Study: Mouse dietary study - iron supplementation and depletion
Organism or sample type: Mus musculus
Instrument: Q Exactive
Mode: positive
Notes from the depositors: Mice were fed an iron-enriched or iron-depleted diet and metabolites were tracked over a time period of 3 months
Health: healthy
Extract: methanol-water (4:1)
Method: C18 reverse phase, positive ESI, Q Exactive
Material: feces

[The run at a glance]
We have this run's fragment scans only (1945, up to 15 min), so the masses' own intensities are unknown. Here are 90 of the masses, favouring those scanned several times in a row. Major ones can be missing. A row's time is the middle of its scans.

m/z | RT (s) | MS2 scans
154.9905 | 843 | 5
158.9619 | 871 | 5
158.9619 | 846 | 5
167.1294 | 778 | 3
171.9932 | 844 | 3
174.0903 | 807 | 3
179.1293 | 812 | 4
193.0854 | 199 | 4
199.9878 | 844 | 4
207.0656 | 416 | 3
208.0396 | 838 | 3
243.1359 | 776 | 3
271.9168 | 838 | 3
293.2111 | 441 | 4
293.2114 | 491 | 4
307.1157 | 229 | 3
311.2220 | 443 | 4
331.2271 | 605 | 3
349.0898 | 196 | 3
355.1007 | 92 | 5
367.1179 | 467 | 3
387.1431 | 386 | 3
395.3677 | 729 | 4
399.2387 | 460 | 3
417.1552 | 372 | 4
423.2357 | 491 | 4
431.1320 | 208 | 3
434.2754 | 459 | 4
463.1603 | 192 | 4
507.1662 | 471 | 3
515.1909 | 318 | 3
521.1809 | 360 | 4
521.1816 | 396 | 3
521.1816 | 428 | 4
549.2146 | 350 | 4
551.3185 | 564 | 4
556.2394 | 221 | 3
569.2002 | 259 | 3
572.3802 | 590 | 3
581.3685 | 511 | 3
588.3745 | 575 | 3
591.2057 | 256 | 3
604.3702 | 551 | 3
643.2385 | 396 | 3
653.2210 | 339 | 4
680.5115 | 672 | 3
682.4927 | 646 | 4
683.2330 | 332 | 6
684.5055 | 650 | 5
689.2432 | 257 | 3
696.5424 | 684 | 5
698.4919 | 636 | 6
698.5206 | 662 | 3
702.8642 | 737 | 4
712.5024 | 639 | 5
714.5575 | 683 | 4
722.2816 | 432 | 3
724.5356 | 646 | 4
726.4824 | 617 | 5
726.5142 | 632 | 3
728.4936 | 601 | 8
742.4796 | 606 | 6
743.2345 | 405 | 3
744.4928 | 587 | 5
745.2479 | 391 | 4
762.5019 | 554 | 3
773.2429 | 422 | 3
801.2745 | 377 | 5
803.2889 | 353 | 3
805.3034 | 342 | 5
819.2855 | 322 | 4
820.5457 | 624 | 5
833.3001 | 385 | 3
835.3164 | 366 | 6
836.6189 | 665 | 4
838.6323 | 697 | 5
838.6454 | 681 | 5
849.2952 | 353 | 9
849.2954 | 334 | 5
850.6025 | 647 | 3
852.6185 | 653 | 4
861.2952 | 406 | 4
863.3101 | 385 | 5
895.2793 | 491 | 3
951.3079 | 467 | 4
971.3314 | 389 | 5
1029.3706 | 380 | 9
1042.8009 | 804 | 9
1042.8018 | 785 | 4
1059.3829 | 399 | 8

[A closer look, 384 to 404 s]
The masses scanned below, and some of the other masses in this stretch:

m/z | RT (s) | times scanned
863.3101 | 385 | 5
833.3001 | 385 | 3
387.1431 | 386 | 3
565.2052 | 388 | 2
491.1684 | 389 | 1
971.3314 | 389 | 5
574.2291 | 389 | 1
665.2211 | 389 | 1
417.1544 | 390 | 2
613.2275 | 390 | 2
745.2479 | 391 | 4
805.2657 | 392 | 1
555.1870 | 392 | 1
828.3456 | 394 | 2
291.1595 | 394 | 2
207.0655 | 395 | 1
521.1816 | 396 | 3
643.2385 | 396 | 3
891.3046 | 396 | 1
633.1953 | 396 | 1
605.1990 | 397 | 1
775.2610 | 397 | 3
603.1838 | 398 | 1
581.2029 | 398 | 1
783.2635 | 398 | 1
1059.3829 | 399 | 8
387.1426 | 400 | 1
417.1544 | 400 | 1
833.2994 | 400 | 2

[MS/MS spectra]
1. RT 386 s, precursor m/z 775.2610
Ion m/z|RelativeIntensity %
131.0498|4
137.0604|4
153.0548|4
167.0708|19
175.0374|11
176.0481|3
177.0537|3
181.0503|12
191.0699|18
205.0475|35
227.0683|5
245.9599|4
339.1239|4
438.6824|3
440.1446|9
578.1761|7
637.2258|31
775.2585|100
[M+Na]+ of C39H44O15, probably COc1cc(C(O)C(CO)Oc2c(OC)cc(C3OCC(C(O)c4cc(OC)c(O)c(OC)c4)C3COC(=O)c3ccc(O)cc3)cc2OC)ccc1O. Confidence 0.72.
Chance of each structure for C39H44O15 [M+Na]+:
- COc1cc(C(O)C(CO)Oc2c(OC)cc(C3OCC(C(O)c4cc(OC)c(O)c(OC)c4)C3COC(=O)c3ccc(O)cc3)cc2OC)ccc1O 0.72
- none of these 0.28
Peak assignments:
- 131.0498 = C9H7O+
- 137.0604 = C8H9O2+
- 153.0548 = C8H9O3+
- 167.0708 = C9H11O3+
- 175.0374 = C8H8NaO3+
- 177.0537 = C8H10NaO3+
- 181.0503 = C9H9O4+
- 205.0475 = C9H10NaO4+
- 227.0683 = C12H12NaO3+
- 339.1239 = C20H19O5+
- 440.1446 = C22H25NaO8+•
- 578.1761 = C29H31NaO11+•
- 637.2258 = C32H38NaO12+ loss of C7H6O3
- 775.2585 = precursor

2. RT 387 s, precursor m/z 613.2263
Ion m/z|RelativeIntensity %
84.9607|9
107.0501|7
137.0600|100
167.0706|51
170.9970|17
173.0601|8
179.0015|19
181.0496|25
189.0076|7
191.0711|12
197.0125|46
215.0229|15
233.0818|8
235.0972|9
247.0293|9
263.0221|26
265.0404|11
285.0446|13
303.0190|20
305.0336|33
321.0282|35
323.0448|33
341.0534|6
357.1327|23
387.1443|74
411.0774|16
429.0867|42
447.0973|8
Best ion formula, uncertain: C32H37O12+. This scan alone may not settle the call.

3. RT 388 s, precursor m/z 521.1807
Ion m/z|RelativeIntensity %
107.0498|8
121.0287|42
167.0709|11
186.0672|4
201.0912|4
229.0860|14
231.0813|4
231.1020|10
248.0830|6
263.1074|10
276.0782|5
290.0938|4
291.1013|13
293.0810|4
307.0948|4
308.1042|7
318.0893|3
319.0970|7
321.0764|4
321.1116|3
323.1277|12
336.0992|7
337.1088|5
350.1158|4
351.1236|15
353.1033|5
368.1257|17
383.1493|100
C29H29O9+; most likely C29H28O9 as [M+H]+. No structure assigned. Confidence 0.70.
Peak assignments:
- 107.0498 = C7H7O+
- 121.0287 = C7H5O2+
- 167.0709 = C9H11O3+
- 229.0860 = C14H13O3+
- 231.1020 = C14H15O3+
- 263.1074 = C18H15O2+
- 293.0810 = C18H13O4+
- 319.0970 = C20H15O4+
- 321.0764 = C19H13O5+
- 337.1088 = C20H17O5+ loss of C9H12O4
- 351.1236 = C21H19O5+ loss of C8H10O4
- 353.1033 = C20H17O6+ loss of C9H12O3
- 368.1257 = C21H20O6+•
- 383.1493 = C22H23O6+ loss of C7H6O3

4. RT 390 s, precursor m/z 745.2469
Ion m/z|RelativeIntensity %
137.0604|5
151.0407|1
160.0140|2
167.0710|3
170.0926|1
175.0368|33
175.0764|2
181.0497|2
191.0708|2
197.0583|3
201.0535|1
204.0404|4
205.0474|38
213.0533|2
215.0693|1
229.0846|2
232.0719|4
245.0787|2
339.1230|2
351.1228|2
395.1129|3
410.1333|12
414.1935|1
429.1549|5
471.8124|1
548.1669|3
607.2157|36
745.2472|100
Small ions: 167.0710 C9H11O3+, 137.0604 C8H9O2+.

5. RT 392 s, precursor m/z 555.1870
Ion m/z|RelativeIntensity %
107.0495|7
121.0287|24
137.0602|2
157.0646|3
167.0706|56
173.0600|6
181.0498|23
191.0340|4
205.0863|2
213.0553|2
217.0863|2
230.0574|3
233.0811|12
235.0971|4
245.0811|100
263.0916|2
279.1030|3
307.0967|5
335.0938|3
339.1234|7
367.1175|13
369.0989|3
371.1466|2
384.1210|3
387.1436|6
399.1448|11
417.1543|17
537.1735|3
C29H31O11+; most likely C29H30O11 as [M+H]+. No structure assigned. Confidence 0.96.
Peak assignments:
- 107.0495 = C7H7O+
- 121.0287 = C7H5O2+
- 167.0706 = C9H11O3+
- 173.0600 = C11H9O2+
- 181.0498 = C9H9O4+
- 233.0811 = C13H13O4+
- 235.0971 = C13H15O4+
- 245.0811 = C14H13O4+
- 307.0967 = C19H15O4+
- 339.1234 = C20H19O5+
- 399.1448 = C22H23O7+ loss of C7H8O4

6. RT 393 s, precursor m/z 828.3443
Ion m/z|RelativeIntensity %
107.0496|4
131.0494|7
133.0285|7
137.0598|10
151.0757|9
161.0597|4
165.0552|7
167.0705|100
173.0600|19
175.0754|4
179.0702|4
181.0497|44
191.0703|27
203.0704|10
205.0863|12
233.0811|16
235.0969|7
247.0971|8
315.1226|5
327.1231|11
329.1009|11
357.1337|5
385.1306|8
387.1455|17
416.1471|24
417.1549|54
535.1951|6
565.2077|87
C42H54NO16+; most likely C42H50O16 as [M+NH4]+. No structure assigned. Confidence 0.98.
Chance of each structure for C42H50O16 [M+NH4]+:
- COc1cc(C(O)C(CO)Oc2ccc(C(O)C(CO)Oc3c(OC)cc(C4OCC5C(c6cc(OC)c(O)c(OC)c6)OCC45)cc3OC)cc2OC)ccc1O 0.20
- COc1cc(C(O)C(CO)Oc2c(OC)cc(C3OCC4C(c5cc(OC)c(OC(CO)C(O)c6ccc(O)c(OC)c6)c(OC)c5)OCC34)cc2OC)ccc1O 0.07
- Phyllostadimer A, COc1cc(C(O)C2COC(c3cc(OC)c(O)c(OC)c3)C(C3COC(C(O)c4ccc(O)c(OC)c4)COC3c3cc(OC)c(O)c(OC)c3)CO2)ccc1O 0.03
- none of these 0.70
Peak assignments:
- 107.0496 = C7H7O+
- 131.0494 = C9H7O+
- 133.0285 = C8H5O2+
- 137.0598 = C8H9O2+
- 151.0757 = C9H11O2+
- 161.0597 = C10H9O2+
- 165.0552 = C9H9O3+
- 167.0705 = C9H11O3+
- 173.0600 = C11H9O2+
- 175.0754 = C11H11O2+
- 179.0702 = C10H11O3+
- 181.0497 = C9H9O4+
- 191.0703 = C11H11O3+
- 203.0704 = C12H11O3+
- 205.0863 = C12H13O3+
- 233.0811 = C13H13O4+
- 235.0969 = C13H15O4+
- 247.0971 = C14H15O4+
- 327.1231 = C19H19O5+
- 357.1337 = C20H21O6+
- 385.1306 = C21H21O7+
- 387.1455 = C21H23O7+
- 416.1471 = C22H24O8+•
- 417.1549 = C22H25O8+
- 565.2077 = C31H33O10+

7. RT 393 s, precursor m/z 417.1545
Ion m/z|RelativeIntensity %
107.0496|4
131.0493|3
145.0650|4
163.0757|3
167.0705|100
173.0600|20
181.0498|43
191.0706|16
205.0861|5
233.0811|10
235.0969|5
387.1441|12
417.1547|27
Tentatively Ciwujiatone, COc1cc(C(=O)C2COC(c3cc(OC)c(O)c(OC)c3)C2CO)cc(OC)c1O (C22H26O9, [M+H-H2O]+). Confidence 0.60. Class: Furanoid lignans.
Chance of each structure for C22H26O9 [M+H-H2O]+:
- Ciwujiatone, COc1cc(C(=O)C2COC(c3cc(OC)c(O)c(OC)c3)C2CO)cc(OC)c1O 0.60
- COc1cc(C2OCC3C2COC3(O)c2cc(OC)c(O)c(OC)c2)cc(OC)c1O (in silico) 0.03
- none of these 0.37
Peak assignments:
- 145.0650 = C10H9O+
- 167.0705 = C9H11O3+
- 173.0600 = C11H9O2+
- 181.0498 = C9H9O4+
- 191.0706 = C11H11O3+
- 205.0861 = C12H13O3+
- 233.0811 = C13H13O4+ loss of C9H12O4
- 235.0969 = C13H15O4+ loss of C9H10O4
- 387.1441 = C21H23O7+ loss of CH2O
- 417.1547 = precursor

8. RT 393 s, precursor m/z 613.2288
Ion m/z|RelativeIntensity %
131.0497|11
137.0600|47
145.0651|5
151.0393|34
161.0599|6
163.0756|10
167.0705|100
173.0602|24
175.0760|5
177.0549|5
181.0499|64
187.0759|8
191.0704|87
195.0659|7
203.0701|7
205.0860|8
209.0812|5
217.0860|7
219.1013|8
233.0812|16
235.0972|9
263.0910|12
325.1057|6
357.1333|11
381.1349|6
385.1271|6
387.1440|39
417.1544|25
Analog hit: HDPP-syringaresinol | COc1cc(C(=O)C(CO)Oc2c(OC)cc(C3OCC4C(c5cc(OC)c(O)c(OC)c5)OCC34)cc2OC)cc(OC)c1O | [M+H]+ | delta -30.0106 | -CH2O. So [M+H]+ of C32H36O12. Treat the relationship as a lead only.
Peak assignments:
- 131.0497 = C9H7O+
- 137.0600 = C8H9O2+
- 145.0651 = C10H9O+
- 151.0393 = C8H7O3+
- 161.0599 = C10H9O2+
- 163.0756 = C10H11O2+
- 167.0705 = C9H11O3+
- 173.0602 = C11H9O2+
- 175.0760 = C11H11O2+
- 177.0549 = C10H9O3+
- 181.0499 = C9H9O4+
- 187.0759 = C12H11O2+
- 191.0704 = C11H11O3+
- 195.0659 = C10H11O4+
- 203.0701 = C12H11O3+
- 205.0860 = C12H13O3+
- 209.0812 = C11H13O4+
- 217.0860 = C13H13O3+
- 233.0812 = C13H13O4+
- 235.0972 = C13H15O4+
- 357.1333 = C20H21O6+
- 387.1440 = C21H23O7+
- 417.1544 = C22H25O8+ loss of C10H12O4

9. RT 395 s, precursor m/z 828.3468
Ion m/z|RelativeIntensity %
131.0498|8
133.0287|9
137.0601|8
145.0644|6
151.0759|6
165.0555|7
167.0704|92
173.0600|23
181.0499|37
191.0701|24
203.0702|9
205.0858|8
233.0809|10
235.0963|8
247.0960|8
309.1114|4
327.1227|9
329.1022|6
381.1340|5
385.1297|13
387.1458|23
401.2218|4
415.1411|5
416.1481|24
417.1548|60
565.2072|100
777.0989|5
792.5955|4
C42H54NO16+; most likely C42H50O16 as [M+NH4]+. No structure assigned. Confidence 0.97.
Chance of each structure for C42H50O16 [M+NH4]+:
- COc1cc(C(O)C(CO)Oc2ccc(C(O)C(CO)Oc3c(OC)cc(C4OCC5C(c6cc(OC)c(O)c(OC)c6)OCC45)cc3OC)cc2OC)ccc1O 0.20
- COc1cc(C(O)C(CO)Oc2c(OC)cc(C3OCC4C(c5cc(OC)c(OC(CO)C(O)c6ccc(O)c(OC)c6)c(OC)c5)OCC34)cc2OC)ccc1O 0.07
- Phyllostadimer A, COc1cc(C(O)C2COC(c3cc(OC)c(O)c(OC)c3)C(C3COC(C(O)c4ccc(O)c(OC)c4)COC3c3cc(OC)c(O)c(OC)c3)CO2)ccc1O 0.03
- none of these 0.70
Peak assignments:
- 131.0498 = C9H7O+
- 133.0287 = C8H5O2+
- 137.0601 = C8H9O2+
- 145.0644 = C10H9O+
- 151.0759 = C9H11O2+
- 165.0555 = C9H9O3+
- 167.0704 = C9H11O3+
- 173.0600 = C11H9O2+
- 181.0499 = C9H9O4+
- 191.0701 = C11H11O3+
- 203.0702 = C12H11O3+
- 205.0858 = C12H13O3+
- 233.0809 = C13H13O4+
- 329.1022 = C18H17O6+
- 381.1340 = C22H21O6+
- 385.1297 = C21H21O7+
- 387.1458 = C21H23O7+
- 415.1411 = C22H23O8+
- 416.1481 = C22H24O8+•
- 417.1548 = C22H25O8+
- 565.2072 = C31H33O10+

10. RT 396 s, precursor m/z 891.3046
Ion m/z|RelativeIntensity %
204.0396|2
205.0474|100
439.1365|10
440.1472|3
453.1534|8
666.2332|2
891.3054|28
C44H52NaO18+; most likely C44H52O18 as [M+Na]+. No structure assigned. Confidence 0.81.
Chance of each structure for C44H52O18 [M+Na]+:
- COc1cc(C(=O)C(CO)Oc2c(OC)cc(C3OCC4C(c5cc(OC)c(OC(CO)C(O)c6cc(OC)c(O)c(OC)c6)c(OC)c5)OCC34)cc2OC)cc(OC)c1O (in silico) 0.14
- COc1cc(C(=O)C(CO)Oc2c(OC)cc(C(O)C(CO)Oc3c(OC)cc(C4OCC5C(c6cc(OC)c(O)c(OC)c6)OCC45)cc3OC)cc2OC)cc(OC)c1O (in silico) 0.04
- none of these 0.82
Peak assignments:
- 205.0474 = C9H10NaO4+
- 439.1365 = C22H24NaO8+
- 453.1534 = C23H26NaO8+
- 891.3054 = precursor

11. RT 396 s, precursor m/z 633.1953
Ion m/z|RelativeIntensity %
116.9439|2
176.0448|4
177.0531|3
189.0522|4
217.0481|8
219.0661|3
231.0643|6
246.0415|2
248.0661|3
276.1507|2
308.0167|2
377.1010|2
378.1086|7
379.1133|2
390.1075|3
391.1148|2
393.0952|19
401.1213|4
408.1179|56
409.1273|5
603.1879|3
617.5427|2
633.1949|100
Best ion formula, uncertain: C32H34NaO12+. Another ion of the same compound would help confirm this.

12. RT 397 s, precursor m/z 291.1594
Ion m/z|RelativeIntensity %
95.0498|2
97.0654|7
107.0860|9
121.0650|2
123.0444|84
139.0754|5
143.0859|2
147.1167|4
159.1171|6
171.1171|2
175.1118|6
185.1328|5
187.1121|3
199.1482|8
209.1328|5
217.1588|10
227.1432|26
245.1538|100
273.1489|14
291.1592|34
C17H23O4+; most likely C17H22O4 as [M+H]+. No structure assigned. Confidence 0.96.
Chance of each structure for C17H22O4 [M+H]+:
- CC1(C(=O)O)CCCC2(C)C3CCC(=O)C=C3C(=O)CC12 0.11
- none of these 0.89
Peak assignments:
- 97.0654 = C6H9O+ loss of C11H14O3
- 107.0860 = C8H11+ loss of C9H12O4
- 123.0444 = C7H7O2+ loss of C10H16O2
- 139.0754 = C8H11O2+ loss of C9H12O2
- 159.1171 = C12H15+ loss of C5H8O4
- 175.1118 = C12H15O+ loss of C5H8O3
- 185.1328 = C14H17+ loss of C3H6O4
- 199.1482 = C15H19+ loss of C2H4O4
- 209.1328 = C16H17+
- 217.1588 = C15H21O+ loss of C2H2O3
- 227.1432 = C16H19O+ loss of CH2O2 + H2O
- 245.1538 = C16H21O2+ loss of CH2O2
- 273.1489 = C17H21O3+ loss of H2O
- 291.1592 = precursor

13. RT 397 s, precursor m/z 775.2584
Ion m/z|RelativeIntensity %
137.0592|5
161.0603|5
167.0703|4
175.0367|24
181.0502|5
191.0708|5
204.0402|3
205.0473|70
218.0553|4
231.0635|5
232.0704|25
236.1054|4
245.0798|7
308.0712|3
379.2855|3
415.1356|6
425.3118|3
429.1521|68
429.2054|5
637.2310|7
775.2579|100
Tentatively COc1cc(C(O)C(CO)Oc2c(OC)cc(C3OCC(C(O)c4cc(OC)c(O)c(OC)c4)C3COC(=O)c3ccc(O)cc3)cc2OC)ccc1O (C39H44O15, [M+Na]+). This scan alone may not settle the call. Confidence 0.66.
Chance of each structure for C39H44O15 [M+Na]+:
- COc1cc(C(O)C(CO)Oc2c(OC)cc(C3OCC(C(O)c4cc(OC)c(O)c(OC)c4)C3COC(=O)c3ccc(O)cc3)cc2OC)ccc1O 0.66
- none of these 0.34
Peak assignments:
- 137.0592 = C8H9O2+
- 161.0603 = C10H9O2+
- 167.0703 = C9H11O3+
- 175.0367 = C8H8NaO3+
- 181.0502 = C9H9O4+
- 191.0708 = C11H11O3+
- 205.0473 = C9H10NaO4+
- 231.0635 = C11H12NaO4+
- 232.0704 = C11H13NaO4+•
- 245.0798 = C12H14NaO4+
- 415.1356 = C29H19O3+
- 429.1521 = C21H26NaO8+
- 429.2054 = C26H30NaO4+
- 637.2310 = C34H37O12+ loss of C5H7NaO3
- 775.2579 = precursor

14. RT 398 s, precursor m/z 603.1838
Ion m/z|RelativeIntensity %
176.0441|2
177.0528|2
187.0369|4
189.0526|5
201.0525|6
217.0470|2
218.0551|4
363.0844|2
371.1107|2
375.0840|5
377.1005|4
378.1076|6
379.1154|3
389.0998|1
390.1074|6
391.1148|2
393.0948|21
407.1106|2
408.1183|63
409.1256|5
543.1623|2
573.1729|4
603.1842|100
C31H32NaO11+; most likely C31H32O11 as [M+Na]+. No structure assigned. Confidence 0.99. Class: 2-arylbenzofuran flavonoids.
Chance of each structure for C31H32O11 [M+Na]+:
- COc1cc(C(=O)C(CO)Oc2c(OC)cc(C3Oc4c(OC)cc(C=CC=O)cc4C3CO)cc2OC)ccc1O (in silico) 0.16
- none of these 0.84
Peak assignments:
- 187.0369 = C9H8NaO3+
- 189.0526 = C9H10NaO3+
- 201.0525 = C10H10NaO3+
- 375.0840 = C20H16NaO6+
- 377.1005 = C20H18NaO6+
- 378.1076 = C20H19NaO6+•
- 379.1154 = C20H20NaO6+
- 393.0948 = C20H18NaO7+
- 408.1183 = C21H21NaO7+•
- 603.1842 = precursor

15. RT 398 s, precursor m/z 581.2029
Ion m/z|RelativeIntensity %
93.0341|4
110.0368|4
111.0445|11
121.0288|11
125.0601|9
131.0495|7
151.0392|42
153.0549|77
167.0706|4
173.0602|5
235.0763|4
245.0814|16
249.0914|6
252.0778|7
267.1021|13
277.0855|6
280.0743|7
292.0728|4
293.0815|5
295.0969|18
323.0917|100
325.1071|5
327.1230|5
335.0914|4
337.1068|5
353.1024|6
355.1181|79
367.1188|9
Comes out with scan 14, and together they fit one molecule, C31H32O11, as [M+Na]+ there and [M+H]+ here. The ion is then C31H33O11+.
Peak assignments:
- 93.0341 = C6H5O+
- 111.0445 = C6H7O2+
- 121.0288 = C7H5O2+
- 125.0601 = C7H9O2+
- 131.0495 = C9H7O+
- 151.0392 = C8H7O3+
- 153.0549 = C8H9O3+
- 167.0706 = C9H11O3+
- 173.0602 = C11H9O2+
- 245.0814 = C14H13O4+
- 249.0914 = C17H13O2+
- 267.1021 = C17H15O3+
- 293.0815 = C18H13O4+
- 295.0969 = C18H15O4+
- 323.0917 = C19H15O5+
- 325.1071 = C19H17O5+
- 327.1230 = C19H19O5+
- 353.1024 = C20H17O6+
- 355.1181 = C20H19O6+
- 367.1188 = C21H19O6+

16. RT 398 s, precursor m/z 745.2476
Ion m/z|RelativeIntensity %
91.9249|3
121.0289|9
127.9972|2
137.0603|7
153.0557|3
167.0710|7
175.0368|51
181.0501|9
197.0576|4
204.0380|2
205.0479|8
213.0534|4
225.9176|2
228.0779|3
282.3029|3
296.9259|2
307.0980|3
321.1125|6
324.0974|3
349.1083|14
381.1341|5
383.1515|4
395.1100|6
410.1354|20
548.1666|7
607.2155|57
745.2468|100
Small ions: 167.0710 C9H11O3+, 153.0557 C8H9O3+, 137.0603 C8H9O2+.

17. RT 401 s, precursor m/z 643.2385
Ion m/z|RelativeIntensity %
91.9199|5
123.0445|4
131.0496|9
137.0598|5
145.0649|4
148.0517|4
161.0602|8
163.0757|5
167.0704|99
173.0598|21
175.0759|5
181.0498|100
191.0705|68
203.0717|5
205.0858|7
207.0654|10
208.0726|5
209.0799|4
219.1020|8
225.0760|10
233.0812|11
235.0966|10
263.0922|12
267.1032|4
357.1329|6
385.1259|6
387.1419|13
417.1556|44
C33H39O13+; most likely C33H38O13 as [M+H]+. No structure assigned. Confidence 0.88. Class: Furanoid lignans.
Peak assignments:
- 123.0445 = C7H7O2+
- 131.0496 = C9H7O+
- 137.0598 = C8H9O2+
- 145.0649 = C10H9O+
- 161.0602 = C10H9O2+
- 163.0757 = C10H11O2+
- 167.0704 = C9H11O3+
- 173.0598 = C11H9O2+
- 175.0759 = C11H11O2+
- 181.0498 = C9H9O4+
- 191.0705 = C11H11O3+
- 203.0717 = C12H11O3+
- 205.0858 = C12H13O3+
- 207.0654 = C11H11O4+
- 219.1020 = C13H15O3+
- 225.0760 = C11H13O5+
- 233.0812 = C13H13O4+
- 235.0966 = C13H15O4+
- 263.0922 = C14H15O5+
- 267.1032 = C17H15O3+
- 417.1556 = C22H25O8+

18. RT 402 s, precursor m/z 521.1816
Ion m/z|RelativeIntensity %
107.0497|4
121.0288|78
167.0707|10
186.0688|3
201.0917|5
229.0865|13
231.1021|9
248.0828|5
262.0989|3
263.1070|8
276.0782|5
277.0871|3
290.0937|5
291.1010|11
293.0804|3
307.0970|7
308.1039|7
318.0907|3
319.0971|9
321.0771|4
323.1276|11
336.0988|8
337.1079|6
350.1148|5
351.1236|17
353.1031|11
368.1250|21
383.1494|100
C29H29O9+; most likely C29H28O9 as [M+H]+. No structure assigned. Confidence 0.70.
Peak assignments:
- 107.0497 = C7H7O+
- 121.0288 = C7H5O2+
- 167.0707 = C9H11O3+
- 201.0917 = C13H13O2+
- 229.0865 = C14H13O3+
- 231.1021 = C14H15O3+
- 263.1070 = C18H15O2+
- 307.0970 = C19H15O4+
- 319.0971 = C20H15O4+
- 337.1079 = C20H17O5+ loss of C9H12O4
- 351.1236 = C21H19O5+ loss of C8H10O4
- 353.1031 = C20H17O6+ loss of C9H12O3
- 383.1494 = C22H23O6+ loss of C7H6O3

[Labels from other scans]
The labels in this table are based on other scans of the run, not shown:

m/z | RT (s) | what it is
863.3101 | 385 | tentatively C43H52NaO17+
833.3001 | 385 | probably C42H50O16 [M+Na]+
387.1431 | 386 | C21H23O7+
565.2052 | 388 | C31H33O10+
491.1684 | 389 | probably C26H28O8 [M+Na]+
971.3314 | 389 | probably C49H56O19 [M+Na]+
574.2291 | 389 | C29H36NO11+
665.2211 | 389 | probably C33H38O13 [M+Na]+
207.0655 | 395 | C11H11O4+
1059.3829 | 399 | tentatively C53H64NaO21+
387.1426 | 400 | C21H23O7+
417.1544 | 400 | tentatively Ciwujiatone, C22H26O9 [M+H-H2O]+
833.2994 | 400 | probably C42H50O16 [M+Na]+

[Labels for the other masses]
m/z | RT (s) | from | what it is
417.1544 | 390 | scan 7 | tentatively Ciwujiatone, C22H26O9 [M+H-H2O]+
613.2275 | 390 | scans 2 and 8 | probably C32H36O12 [M+H]+
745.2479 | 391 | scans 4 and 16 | unlabelled
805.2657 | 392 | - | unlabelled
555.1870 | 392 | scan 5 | probably C29H30O11 [M+H]+
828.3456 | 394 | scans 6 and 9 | probably C42H50O16 [M+NH4]+
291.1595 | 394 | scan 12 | probably C17H22O4 [M+H]+
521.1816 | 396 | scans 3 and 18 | probably C29H28O9 [M+H]+
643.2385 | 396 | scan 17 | probably C33H38O13 [M+H]+
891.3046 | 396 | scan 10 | probably C44H52O18 [M+Na]+
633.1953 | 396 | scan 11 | tentatively C32H34NaO12+
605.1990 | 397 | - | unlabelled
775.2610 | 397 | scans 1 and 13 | likely COc1cc(C(O)C(CO)Oc2c(OC)cc(C3OCC(C(O)c4cc(OC)c(O)c(OC)c4)C3COC(=O)c3ccc(O)cc3)cc2OC)ccc1O, C39H44O15 [M+Na]+
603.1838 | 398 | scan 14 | probably C31H32O11 [M+Na]+
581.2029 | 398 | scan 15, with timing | probably [M+H]+ of the molecule that gives 603.1838 (C31H32O11)
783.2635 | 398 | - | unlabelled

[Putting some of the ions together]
- At 398 s, 2 masses probably come from one molecule, C31H32O11: 603.1838 [M+Na]+ and 581.2029 [M+H]+.